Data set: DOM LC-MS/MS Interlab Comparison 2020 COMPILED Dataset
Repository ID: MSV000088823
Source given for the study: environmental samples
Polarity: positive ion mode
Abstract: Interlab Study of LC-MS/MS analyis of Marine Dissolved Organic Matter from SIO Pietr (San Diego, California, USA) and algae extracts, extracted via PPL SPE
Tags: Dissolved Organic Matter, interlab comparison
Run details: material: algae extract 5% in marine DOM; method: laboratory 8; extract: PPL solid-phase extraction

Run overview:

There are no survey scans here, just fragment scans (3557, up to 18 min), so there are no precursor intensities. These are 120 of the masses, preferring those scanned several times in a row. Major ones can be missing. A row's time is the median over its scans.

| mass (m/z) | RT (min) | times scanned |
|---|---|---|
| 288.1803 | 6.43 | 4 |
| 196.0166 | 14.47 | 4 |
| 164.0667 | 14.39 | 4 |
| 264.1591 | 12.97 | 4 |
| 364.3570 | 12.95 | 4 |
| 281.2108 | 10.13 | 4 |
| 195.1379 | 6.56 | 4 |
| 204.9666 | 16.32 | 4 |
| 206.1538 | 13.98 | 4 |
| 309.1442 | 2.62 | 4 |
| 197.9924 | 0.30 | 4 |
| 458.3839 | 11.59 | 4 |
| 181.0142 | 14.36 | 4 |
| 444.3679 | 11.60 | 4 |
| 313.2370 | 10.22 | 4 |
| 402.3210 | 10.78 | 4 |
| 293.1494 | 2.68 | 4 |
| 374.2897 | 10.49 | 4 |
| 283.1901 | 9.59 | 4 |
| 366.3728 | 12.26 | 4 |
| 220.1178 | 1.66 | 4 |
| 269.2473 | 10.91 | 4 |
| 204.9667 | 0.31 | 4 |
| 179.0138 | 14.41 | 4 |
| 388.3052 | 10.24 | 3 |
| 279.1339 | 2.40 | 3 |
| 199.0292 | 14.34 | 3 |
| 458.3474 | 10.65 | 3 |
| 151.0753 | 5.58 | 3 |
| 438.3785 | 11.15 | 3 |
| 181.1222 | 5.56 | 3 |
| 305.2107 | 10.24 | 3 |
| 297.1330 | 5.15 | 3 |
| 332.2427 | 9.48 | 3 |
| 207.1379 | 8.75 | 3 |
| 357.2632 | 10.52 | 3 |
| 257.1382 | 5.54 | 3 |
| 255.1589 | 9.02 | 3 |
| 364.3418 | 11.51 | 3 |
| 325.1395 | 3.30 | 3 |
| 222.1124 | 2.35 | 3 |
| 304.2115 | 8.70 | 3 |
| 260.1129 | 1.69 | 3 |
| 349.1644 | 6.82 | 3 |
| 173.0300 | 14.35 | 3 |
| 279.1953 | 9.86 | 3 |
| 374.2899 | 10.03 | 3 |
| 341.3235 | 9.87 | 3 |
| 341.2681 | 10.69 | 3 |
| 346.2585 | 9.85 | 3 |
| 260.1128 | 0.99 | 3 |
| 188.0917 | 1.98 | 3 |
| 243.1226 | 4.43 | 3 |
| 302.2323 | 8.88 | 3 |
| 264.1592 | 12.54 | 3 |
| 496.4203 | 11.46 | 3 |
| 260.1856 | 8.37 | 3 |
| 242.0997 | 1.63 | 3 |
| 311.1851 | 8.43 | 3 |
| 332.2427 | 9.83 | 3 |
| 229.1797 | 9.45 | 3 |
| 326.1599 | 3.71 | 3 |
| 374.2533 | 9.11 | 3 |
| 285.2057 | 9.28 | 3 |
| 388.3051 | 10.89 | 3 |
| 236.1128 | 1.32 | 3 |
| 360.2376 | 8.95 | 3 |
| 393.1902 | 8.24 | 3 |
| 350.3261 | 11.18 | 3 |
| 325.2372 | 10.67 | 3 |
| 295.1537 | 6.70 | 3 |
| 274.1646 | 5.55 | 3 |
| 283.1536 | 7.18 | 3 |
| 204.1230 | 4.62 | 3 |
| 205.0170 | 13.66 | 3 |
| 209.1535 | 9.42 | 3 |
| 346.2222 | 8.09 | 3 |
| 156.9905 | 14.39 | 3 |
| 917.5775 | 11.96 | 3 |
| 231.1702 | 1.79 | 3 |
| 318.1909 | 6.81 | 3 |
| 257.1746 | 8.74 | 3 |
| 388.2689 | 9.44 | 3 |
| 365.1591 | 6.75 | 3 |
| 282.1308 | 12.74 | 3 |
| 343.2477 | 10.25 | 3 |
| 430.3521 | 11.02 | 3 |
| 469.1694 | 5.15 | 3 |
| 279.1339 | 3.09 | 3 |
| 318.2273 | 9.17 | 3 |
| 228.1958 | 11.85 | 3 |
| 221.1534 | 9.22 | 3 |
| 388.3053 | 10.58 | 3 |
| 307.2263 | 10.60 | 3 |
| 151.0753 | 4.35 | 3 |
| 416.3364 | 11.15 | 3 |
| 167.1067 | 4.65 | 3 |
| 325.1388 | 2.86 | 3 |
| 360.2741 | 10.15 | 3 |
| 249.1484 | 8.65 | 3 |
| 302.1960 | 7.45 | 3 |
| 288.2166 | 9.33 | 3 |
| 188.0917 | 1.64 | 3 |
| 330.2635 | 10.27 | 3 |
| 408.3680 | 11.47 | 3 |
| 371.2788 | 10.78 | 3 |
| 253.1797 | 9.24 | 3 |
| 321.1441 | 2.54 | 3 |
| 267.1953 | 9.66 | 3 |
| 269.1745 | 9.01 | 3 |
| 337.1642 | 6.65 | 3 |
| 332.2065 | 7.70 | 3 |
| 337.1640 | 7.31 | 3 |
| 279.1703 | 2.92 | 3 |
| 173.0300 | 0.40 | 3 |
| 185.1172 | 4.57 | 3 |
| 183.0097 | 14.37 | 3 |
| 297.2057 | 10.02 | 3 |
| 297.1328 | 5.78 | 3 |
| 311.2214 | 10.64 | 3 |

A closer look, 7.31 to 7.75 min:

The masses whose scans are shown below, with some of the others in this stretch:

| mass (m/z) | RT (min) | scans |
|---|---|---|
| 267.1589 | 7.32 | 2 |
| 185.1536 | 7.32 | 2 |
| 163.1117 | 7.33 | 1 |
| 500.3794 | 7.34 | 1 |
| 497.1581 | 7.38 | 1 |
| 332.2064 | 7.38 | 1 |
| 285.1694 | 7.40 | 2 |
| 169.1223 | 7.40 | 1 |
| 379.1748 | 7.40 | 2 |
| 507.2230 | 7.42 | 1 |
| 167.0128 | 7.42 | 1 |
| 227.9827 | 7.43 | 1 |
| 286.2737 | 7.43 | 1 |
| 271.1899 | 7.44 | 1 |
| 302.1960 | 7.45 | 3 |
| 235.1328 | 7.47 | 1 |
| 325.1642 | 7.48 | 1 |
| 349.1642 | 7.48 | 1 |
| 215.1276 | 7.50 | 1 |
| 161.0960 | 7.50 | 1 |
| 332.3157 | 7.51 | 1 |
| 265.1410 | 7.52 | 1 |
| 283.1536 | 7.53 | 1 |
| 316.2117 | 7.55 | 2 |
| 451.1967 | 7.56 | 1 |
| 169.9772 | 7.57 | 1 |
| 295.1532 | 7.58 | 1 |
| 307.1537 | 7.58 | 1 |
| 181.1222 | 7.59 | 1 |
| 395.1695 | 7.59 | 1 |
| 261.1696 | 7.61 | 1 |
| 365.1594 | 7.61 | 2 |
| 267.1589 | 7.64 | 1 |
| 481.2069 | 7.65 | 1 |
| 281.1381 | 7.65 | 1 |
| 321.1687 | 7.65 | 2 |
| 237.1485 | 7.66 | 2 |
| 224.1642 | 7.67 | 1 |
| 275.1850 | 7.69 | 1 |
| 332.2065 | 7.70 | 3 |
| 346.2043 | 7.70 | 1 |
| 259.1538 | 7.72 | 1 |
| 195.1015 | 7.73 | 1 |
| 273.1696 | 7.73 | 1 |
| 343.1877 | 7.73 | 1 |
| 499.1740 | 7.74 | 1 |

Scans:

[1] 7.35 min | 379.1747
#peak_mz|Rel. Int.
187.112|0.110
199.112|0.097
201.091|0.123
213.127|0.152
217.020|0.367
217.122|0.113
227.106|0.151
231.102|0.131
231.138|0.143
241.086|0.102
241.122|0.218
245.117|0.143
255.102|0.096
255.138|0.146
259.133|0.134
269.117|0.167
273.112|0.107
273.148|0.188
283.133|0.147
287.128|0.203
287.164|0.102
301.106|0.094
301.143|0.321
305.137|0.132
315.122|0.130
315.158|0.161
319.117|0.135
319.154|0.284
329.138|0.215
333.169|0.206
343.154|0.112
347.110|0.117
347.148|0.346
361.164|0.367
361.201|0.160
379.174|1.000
Losses from the precursor: H2O to 361.164, 2 H2O to 343.154, C2H4O2 to 319.154, C6H10O5 to 217.122. Formula: undetermined. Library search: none.

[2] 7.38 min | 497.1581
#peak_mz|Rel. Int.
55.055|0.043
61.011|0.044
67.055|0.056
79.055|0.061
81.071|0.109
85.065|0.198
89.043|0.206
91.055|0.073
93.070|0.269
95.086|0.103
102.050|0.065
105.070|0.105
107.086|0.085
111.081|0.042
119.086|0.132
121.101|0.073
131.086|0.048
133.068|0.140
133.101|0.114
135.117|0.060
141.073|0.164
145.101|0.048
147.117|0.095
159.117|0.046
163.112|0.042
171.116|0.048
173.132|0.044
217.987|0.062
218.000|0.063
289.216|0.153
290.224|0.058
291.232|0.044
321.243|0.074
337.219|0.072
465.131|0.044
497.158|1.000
Fragments with one fitting formula: 163.112 C11H15O+, 159.117 C12H15+, 147.117 C11H15+, 145.101 C11H13+, 135.117 C10H15+, 133.101 C10H13+, 131.086 C10H11+, 121.101 C9H13+, 119.086 C9H11+, 111.081 C7H11O+, 107.086 C8H11+, 105.070 C8H9+, 95.086 C7H11+, 93.070 C7H9+, 91.055 C7H7+, 85.065 C5H9O+, 81.071 C6H9+, 79.055 C6H7+, 67.055 C5H7+. Often a marker: 91.055 (benzyl or tropylium); isomers are possible. Candidate ion formulas, none certain: C22H29N2O9S+ 0.39. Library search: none.

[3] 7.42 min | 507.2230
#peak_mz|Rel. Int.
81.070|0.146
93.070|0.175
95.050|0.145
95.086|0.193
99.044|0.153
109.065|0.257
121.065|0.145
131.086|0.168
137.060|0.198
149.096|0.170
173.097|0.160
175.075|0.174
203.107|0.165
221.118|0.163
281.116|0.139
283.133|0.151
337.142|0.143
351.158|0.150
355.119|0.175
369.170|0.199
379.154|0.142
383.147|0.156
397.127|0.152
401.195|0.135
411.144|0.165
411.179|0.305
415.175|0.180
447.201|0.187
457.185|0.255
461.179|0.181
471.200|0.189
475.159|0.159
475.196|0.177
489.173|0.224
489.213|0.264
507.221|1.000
Ion formula probably C26H35O10+.
Peak assignments:
m/z 507.221 precursor
m/z 489.213 C26H33O9+ (loss of H2O)
m/z 475.196 C25H31O9+ (loss of CH4O)
m/z 457.185 C25H29O8+
m/z 447.201 C24H31O8+ (loss of C2H4O2)
m/z 415.175 C23H27O7+ (loss of C3H8O3)
m/z 411.144 C23H23O7+
m/z 379.154 C23H23O5+
m/z 369.170 C22H25O5+
m/z 283.133 C18H19O3+
m/z 221.118 C13H17O3+
m/z 203.107 C13H15O2+
m/z 175.075 C11H11O2+
m/z 173.097 C12H13O+
m/z 149.096 C10H13O+
m/z 137.060 C8H9O2+
m/z 131.086 C10H11+
m/z 121.065 C8H9O+
m/z 109.065 C7H9O+
m/z 99.044 C5H7O2+
m/z 95.086 C7H11+
m/z 95.050 C6H7O+
m/z 93.070 C7H9+
m/z 81.070 C6H9+

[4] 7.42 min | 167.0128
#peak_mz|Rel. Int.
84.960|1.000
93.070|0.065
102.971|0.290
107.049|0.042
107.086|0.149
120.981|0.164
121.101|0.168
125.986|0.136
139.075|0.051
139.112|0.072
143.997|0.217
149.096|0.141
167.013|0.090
Reads as calcium adduct ion (CaC5H7N2O2+). This scan alone may not settle the call.

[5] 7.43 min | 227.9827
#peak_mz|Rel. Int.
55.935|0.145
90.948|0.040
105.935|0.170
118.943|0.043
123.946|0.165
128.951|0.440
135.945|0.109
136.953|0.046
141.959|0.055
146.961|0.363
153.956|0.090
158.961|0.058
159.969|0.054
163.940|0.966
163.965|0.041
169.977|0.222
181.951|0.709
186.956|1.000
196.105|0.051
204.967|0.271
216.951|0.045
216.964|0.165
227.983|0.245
Reads as inorganic or metal-containing ion.

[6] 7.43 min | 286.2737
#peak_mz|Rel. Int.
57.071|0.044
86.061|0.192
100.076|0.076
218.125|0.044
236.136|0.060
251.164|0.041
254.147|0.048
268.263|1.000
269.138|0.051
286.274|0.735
Ion C17H36NO2+, likely [M+H]+ of C17H35NO2; structure open.
Peak assignments:
m/z 286.274 precursor
m/z 268.263 C17H34NO+ (loss of H2O)
m/z 100.076 C5H10NO+
m/z 86.061 C4H8NO+
m/z 57.071 C4H9+

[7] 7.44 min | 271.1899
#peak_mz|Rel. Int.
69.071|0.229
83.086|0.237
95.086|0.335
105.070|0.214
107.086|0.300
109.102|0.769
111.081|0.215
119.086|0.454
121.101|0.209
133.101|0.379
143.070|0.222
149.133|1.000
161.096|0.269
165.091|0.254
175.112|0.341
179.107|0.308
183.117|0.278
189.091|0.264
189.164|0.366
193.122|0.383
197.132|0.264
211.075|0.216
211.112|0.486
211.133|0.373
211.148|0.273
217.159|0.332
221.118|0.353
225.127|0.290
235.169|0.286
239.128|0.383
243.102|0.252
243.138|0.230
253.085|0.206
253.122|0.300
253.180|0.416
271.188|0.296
Ion C15H27O4+, likely [M+H]+ of C15H26O4; structure open.
Peak assignments:
m/z 271.188 precursor
m/z 253.180 C15H25O3+ (loss of H2O)
m/z 235.169 C15H23O2+ (loss of 2 H2O)
m/z 217.159 C15H21O+ (loss of 3 H2O)
m/z 211.133 C12H19O3+ (loss of C3H8O)
m/z 193.122 C12H17O2+
m/z 189.164 C14H21+
m/z 183.117 C14H15+
m/z 175.112 C12H15O+
m/z 149.133 C11H17+
m/z 143.070 C7H11O3+
m/z 133.101 C10H13+
m/z 121.101 C9H13+
m/z 119.086 C9H11+
m/z 111.081 C7H11O+
m/z 109.102 C8H13+
m/z 107.086 C8H11+
m/z 105.070 C8H9+
m/z 95.086 C7H11+
m/z 83.086 C6H11+
m/z 69.071 C5H9+

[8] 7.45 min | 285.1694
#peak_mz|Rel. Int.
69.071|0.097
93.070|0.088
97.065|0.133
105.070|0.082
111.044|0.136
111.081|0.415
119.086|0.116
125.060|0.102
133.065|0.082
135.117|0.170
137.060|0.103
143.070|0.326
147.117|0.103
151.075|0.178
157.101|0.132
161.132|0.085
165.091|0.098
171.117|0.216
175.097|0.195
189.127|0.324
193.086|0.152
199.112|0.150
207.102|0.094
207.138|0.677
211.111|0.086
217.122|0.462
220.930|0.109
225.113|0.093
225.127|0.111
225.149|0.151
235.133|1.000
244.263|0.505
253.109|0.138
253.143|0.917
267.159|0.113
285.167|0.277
Tentatively the lipid FA 14:3;O3 methyl ester (C15H24O5, [M+H]+).
Peak assignments:
m/z 285.167 precursor
m/z 267.159 C15H23O4+ (loss of H2O)
m/z 253.143 C14H21O4+ (loss of CH4O)
m/z 235.133 C14H19O3+
m/z 225.149 C13H21O3+ (loss of C2H4O2)
m/z 225.113 C12H17O4+ (loss of C3H8O)
m/z 217.122 C14H17O2+
m/z 207.138 C13H19O2+ (loss of C2H6O3)
m/z 207.102 C12H15O3+
m/z 199.112 C14H15O+
m/z 189.127 C13H17O+
m/z 175.097 C8H15O4+
m/z 171.117 C13H15+
m/z 165.091 C10H13O2+
m/z 161.132 C12H17+
m/z 157.101 C12H13+
m/z 151.075 C9H11O2+
m/z 147.117 C11H15+
m/z 143.070 C7H11O3+
m/z 137.060 C8H9O2+
m/z 135.117 C10H15+
m/z 133.065 C9H9O+
m/z 125.060 C7H9O2+
m/z 119.086 C9H11+
m/z 111.081 C7H11O+
m/z 111.044 C6H7O2+
m/z 105.070 C8H9+
m/z 97.065 C6H9O+
m/z 93.070 C7H9+
m/z 69.071 C5H9+

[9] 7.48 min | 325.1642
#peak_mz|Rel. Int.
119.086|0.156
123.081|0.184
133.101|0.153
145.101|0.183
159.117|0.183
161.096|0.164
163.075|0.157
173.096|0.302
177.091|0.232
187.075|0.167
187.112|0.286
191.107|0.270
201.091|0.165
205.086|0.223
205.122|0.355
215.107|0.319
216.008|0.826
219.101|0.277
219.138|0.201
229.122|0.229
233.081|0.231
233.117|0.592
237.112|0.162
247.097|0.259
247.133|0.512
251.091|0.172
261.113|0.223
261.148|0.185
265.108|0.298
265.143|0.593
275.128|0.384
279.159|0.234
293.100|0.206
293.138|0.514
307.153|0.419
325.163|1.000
Losses from the precursor: CH4O to 293.138, CH2O2 to 279.159, C2H4O2 to 265.143, CH2O2 + H2O to 261.148. Fragments with one fitting formula: 159.117 C12H15+, 145.101 C11H13+, 133.101 C10H13+, 123.081 C8H11O+, 119.086 C9H11+. Formula: undetermined. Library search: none.

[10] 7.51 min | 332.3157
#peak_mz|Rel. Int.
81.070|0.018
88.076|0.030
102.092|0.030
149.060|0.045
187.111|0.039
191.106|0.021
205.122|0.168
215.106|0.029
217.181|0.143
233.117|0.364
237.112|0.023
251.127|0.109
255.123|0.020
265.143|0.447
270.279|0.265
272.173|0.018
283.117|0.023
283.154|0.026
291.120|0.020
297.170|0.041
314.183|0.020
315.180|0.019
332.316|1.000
Composition C19H42NO3+; not identified further. This scan alone may not settle the call.

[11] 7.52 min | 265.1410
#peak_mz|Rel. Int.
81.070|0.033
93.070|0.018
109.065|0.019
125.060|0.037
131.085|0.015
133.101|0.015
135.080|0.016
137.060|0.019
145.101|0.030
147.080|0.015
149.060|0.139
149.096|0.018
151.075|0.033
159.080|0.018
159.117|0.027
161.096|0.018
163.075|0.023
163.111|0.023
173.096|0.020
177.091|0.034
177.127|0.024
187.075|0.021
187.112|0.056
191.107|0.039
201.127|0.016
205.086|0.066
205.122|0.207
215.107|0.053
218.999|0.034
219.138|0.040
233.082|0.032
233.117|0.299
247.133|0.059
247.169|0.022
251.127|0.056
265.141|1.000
Fragments with one fitting formula: 125.060 C7H9O2+, 109.065 C7H9O+, 93.070 C7H9+, 81.070 C6H9+. Formula: undetermined. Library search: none.

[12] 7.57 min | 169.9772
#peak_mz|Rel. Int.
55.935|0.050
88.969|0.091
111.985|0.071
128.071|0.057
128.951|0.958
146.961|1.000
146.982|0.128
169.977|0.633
Reads as inorganic or metal-containing ion.

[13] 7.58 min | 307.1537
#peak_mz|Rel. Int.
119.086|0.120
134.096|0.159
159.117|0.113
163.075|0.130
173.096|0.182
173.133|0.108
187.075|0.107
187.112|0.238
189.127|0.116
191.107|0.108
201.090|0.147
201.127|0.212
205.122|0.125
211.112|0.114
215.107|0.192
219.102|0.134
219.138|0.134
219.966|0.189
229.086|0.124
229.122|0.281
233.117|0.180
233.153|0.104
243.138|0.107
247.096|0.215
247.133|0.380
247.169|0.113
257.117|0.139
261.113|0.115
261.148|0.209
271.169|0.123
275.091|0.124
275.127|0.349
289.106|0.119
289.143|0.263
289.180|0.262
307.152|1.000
Losses from the precursor: CH4O to 275.127, CH2O2 to 261.148, C2H6O to 261.113, C2H4O2 to 247.133. Fragments with one fitting formula: 173.133 C13H17+, 159.117 C12H15+, 134.096 C9H12N+, 119.086 C9H11+. Formula: undetermined. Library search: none.

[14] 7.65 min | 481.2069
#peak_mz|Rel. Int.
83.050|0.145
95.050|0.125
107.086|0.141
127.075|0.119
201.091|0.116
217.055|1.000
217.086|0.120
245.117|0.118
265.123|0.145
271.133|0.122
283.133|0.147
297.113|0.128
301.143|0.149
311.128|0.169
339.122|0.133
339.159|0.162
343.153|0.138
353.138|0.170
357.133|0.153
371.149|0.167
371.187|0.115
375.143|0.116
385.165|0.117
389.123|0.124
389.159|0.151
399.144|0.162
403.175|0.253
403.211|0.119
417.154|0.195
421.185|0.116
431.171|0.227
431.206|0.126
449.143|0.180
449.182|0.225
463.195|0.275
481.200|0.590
Losses from the precursor: CH4O to 449.182, C6H12O6 to 301.143. Fragments with one fitting formula: 127.075 C7H11O2+, 107.086 C8H11+, 95.050 C6H7O+, 83.050 C5H7O+. Formula: undetermined. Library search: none.

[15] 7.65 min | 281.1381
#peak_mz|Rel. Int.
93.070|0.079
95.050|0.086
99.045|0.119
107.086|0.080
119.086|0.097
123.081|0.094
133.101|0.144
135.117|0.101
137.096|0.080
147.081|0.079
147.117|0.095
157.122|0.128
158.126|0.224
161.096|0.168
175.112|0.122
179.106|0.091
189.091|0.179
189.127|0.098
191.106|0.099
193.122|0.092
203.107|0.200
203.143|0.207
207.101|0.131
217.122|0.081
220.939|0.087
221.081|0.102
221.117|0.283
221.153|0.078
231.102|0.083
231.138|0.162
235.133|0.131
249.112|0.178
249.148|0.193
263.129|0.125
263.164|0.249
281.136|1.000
Losses from the precursor: H2O to 263.129, CH4O to 249.112, CH2O2 to 235.133, C2H4O2 to 221.117. Fragments with one fitting formula: 157.122 C9H17O2+, 147.117 C11H15+, 137.096 C9H13O+, 135.117 C10H15+, 133.101 C10H13+, 123.081 C8H11O+, 119.086 C9H11+, 107.086 C8H11+, 99.045 C5H7O2+, 95.050 C6H7O+, 93.070 C7H9+. Formula: undetermined. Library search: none.

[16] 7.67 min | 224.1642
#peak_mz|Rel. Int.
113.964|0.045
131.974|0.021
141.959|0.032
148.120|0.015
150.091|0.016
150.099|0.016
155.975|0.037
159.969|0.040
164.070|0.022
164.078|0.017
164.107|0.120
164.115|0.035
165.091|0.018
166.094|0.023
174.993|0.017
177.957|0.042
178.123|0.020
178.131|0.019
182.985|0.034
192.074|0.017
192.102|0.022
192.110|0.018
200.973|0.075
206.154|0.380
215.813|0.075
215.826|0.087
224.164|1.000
Ion C13H22NO2+, likely [M+H]+ of C13H21NO2; structure open. This scan alone may not settle the call.
Peak assignments:
m/z 224.164 precursor
m/z 206.154 C13H20NO+ (loss of H2O)
m/z 178.123 C11H16NO+ (loss of C2H6O)
m/z 165.091 C10H13O2+ (loss of C3H9N)
m/z 164.107 C10H14NO+ (loss of C3H8O)
m/z 150.091 C9H12NO+ (loss of C4H10O)

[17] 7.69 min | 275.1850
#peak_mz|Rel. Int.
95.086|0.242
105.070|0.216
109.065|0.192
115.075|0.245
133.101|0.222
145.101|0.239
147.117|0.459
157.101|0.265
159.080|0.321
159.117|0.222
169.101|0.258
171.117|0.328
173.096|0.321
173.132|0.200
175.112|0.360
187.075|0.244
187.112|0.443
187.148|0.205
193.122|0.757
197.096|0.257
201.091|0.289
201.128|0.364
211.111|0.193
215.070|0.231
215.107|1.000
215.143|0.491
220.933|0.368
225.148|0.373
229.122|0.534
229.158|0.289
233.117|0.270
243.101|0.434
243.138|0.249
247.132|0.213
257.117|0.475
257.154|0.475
Ion C14H27O5+, likely [M+H]+ of C14H26O5; structure open.

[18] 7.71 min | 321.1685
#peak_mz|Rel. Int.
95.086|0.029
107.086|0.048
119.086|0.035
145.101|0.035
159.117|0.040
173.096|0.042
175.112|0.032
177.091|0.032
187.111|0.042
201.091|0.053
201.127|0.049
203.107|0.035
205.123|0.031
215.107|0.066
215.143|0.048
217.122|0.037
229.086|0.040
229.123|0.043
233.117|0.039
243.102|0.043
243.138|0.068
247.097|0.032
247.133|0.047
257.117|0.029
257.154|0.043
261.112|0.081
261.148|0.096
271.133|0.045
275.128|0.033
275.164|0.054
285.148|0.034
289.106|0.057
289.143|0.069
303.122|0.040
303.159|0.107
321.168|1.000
Composition C16H26NaO5+; not identified further. Another ion of the same compound would help confirm this.
Peak assignments:
m/z 321.168 precursor
m/z 261.148 C16H21O3+
m/z 247.133 C15H19O3+
m/z 243.138 C16H19O2+
m/z 233.117 C14H17O3+
m/z 229.123 C15H17O2+
m/z 217.122 C14H17O2+
m/z 215.143 C15H19O+
m/z 215.107 C14H15O2+
m/z 205.123 C13H17O2+
m/z 203.107 C13H15O2+
m/z 201.127 C14H17O+
m/z 201.091 C13H13O2+
m/z 187.111 C13H15O+
m/z 177.091 C11H13O2+
m/z 175.112 C12H15O+
m/z 173.096 C12H13O+
m/z 159.117 C12H15+
m/z 145.101 C11H13+
m/z 119.086 C9H11+
m/z 107.086 C8H11+
m/z 95.086 C7H11+

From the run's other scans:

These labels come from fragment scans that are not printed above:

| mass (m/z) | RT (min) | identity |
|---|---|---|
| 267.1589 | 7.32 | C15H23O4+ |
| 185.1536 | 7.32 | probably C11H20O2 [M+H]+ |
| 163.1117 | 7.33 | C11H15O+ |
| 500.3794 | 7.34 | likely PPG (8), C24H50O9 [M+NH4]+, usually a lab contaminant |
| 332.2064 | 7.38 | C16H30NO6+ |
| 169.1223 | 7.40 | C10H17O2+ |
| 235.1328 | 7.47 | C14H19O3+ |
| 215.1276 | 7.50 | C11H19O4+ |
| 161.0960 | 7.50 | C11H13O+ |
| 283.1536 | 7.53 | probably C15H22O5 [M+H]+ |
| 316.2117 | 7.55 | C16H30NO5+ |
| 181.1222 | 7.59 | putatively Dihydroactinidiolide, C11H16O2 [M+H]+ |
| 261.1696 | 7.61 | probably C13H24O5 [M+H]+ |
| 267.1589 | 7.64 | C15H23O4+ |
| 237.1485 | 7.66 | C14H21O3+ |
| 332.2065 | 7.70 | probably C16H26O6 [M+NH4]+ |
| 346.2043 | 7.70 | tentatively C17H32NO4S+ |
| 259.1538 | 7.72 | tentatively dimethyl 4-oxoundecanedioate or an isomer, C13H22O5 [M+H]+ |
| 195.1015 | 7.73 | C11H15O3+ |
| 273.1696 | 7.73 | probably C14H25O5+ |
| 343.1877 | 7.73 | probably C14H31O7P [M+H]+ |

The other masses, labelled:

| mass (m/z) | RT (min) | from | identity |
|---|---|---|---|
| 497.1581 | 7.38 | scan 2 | unassigned |
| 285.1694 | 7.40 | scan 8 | tentatively FA 14:3;O3 methyl ester, C15H24O5 [M+H]+ |
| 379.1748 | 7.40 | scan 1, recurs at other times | unassigned (perhaps background, or a peak's tail) |
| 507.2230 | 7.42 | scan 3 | tentatively C26H35O10+ |
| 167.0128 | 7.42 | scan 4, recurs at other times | probably a calcium adduct ion (perhaps background, or a peak's tail) |
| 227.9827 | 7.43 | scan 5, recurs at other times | probably an inorganic or metal-containing ion (perhaps background, or a peak's tail) |
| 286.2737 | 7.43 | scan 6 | probably C17H35NO2 [M+H]+ |
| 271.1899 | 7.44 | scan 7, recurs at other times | probably C15H26O4 [M+H]+ (perhaps background, or a peak's tail) |
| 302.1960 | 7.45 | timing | probably [M+NH4]+ of the molecule that gives 285.1694 (tentatively FA 14:3;O3 methyl ester) |
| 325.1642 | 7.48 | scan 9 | unassigned |
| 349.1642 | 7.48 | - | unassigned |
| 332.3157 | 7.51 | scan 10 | probably C19H42NO3+ |
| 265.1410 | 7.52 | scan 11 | unassigned |
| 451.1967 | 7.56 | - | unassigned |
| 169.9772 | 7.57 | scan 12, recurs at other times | probably an inorganic or metal-containing ion (perhaps background, or a peak's tail) |
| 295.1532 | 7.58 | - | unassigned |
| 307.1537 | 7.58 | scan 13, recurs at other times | unassigned (perhaps background, or a peak's tail) |
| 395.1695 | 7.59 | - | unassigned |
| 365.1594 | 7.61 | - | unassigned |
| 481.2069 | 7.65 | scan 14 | unassigned |
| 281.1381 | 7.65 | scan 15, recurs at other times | unassigned (perhaps background, or a peak's tail) |
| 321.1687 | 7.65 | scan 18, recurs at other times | probably C16H26NaO5+ (perhaps background, or a peak's tail) |
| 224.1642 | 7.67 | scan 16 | probably C13H21NO2 [M+H]+ |
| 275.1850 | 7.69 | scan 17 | probably C14H26O5 [M+H]+ |
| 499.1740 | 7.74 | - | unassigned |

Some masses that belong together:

- At 7.40 min, 2 masses probably come from one molecule, tentatively FA 14:3;O3 methyl ester (C15H24O5): 285.1694 [M+H]+ and 302.1960 [M+NH4]+.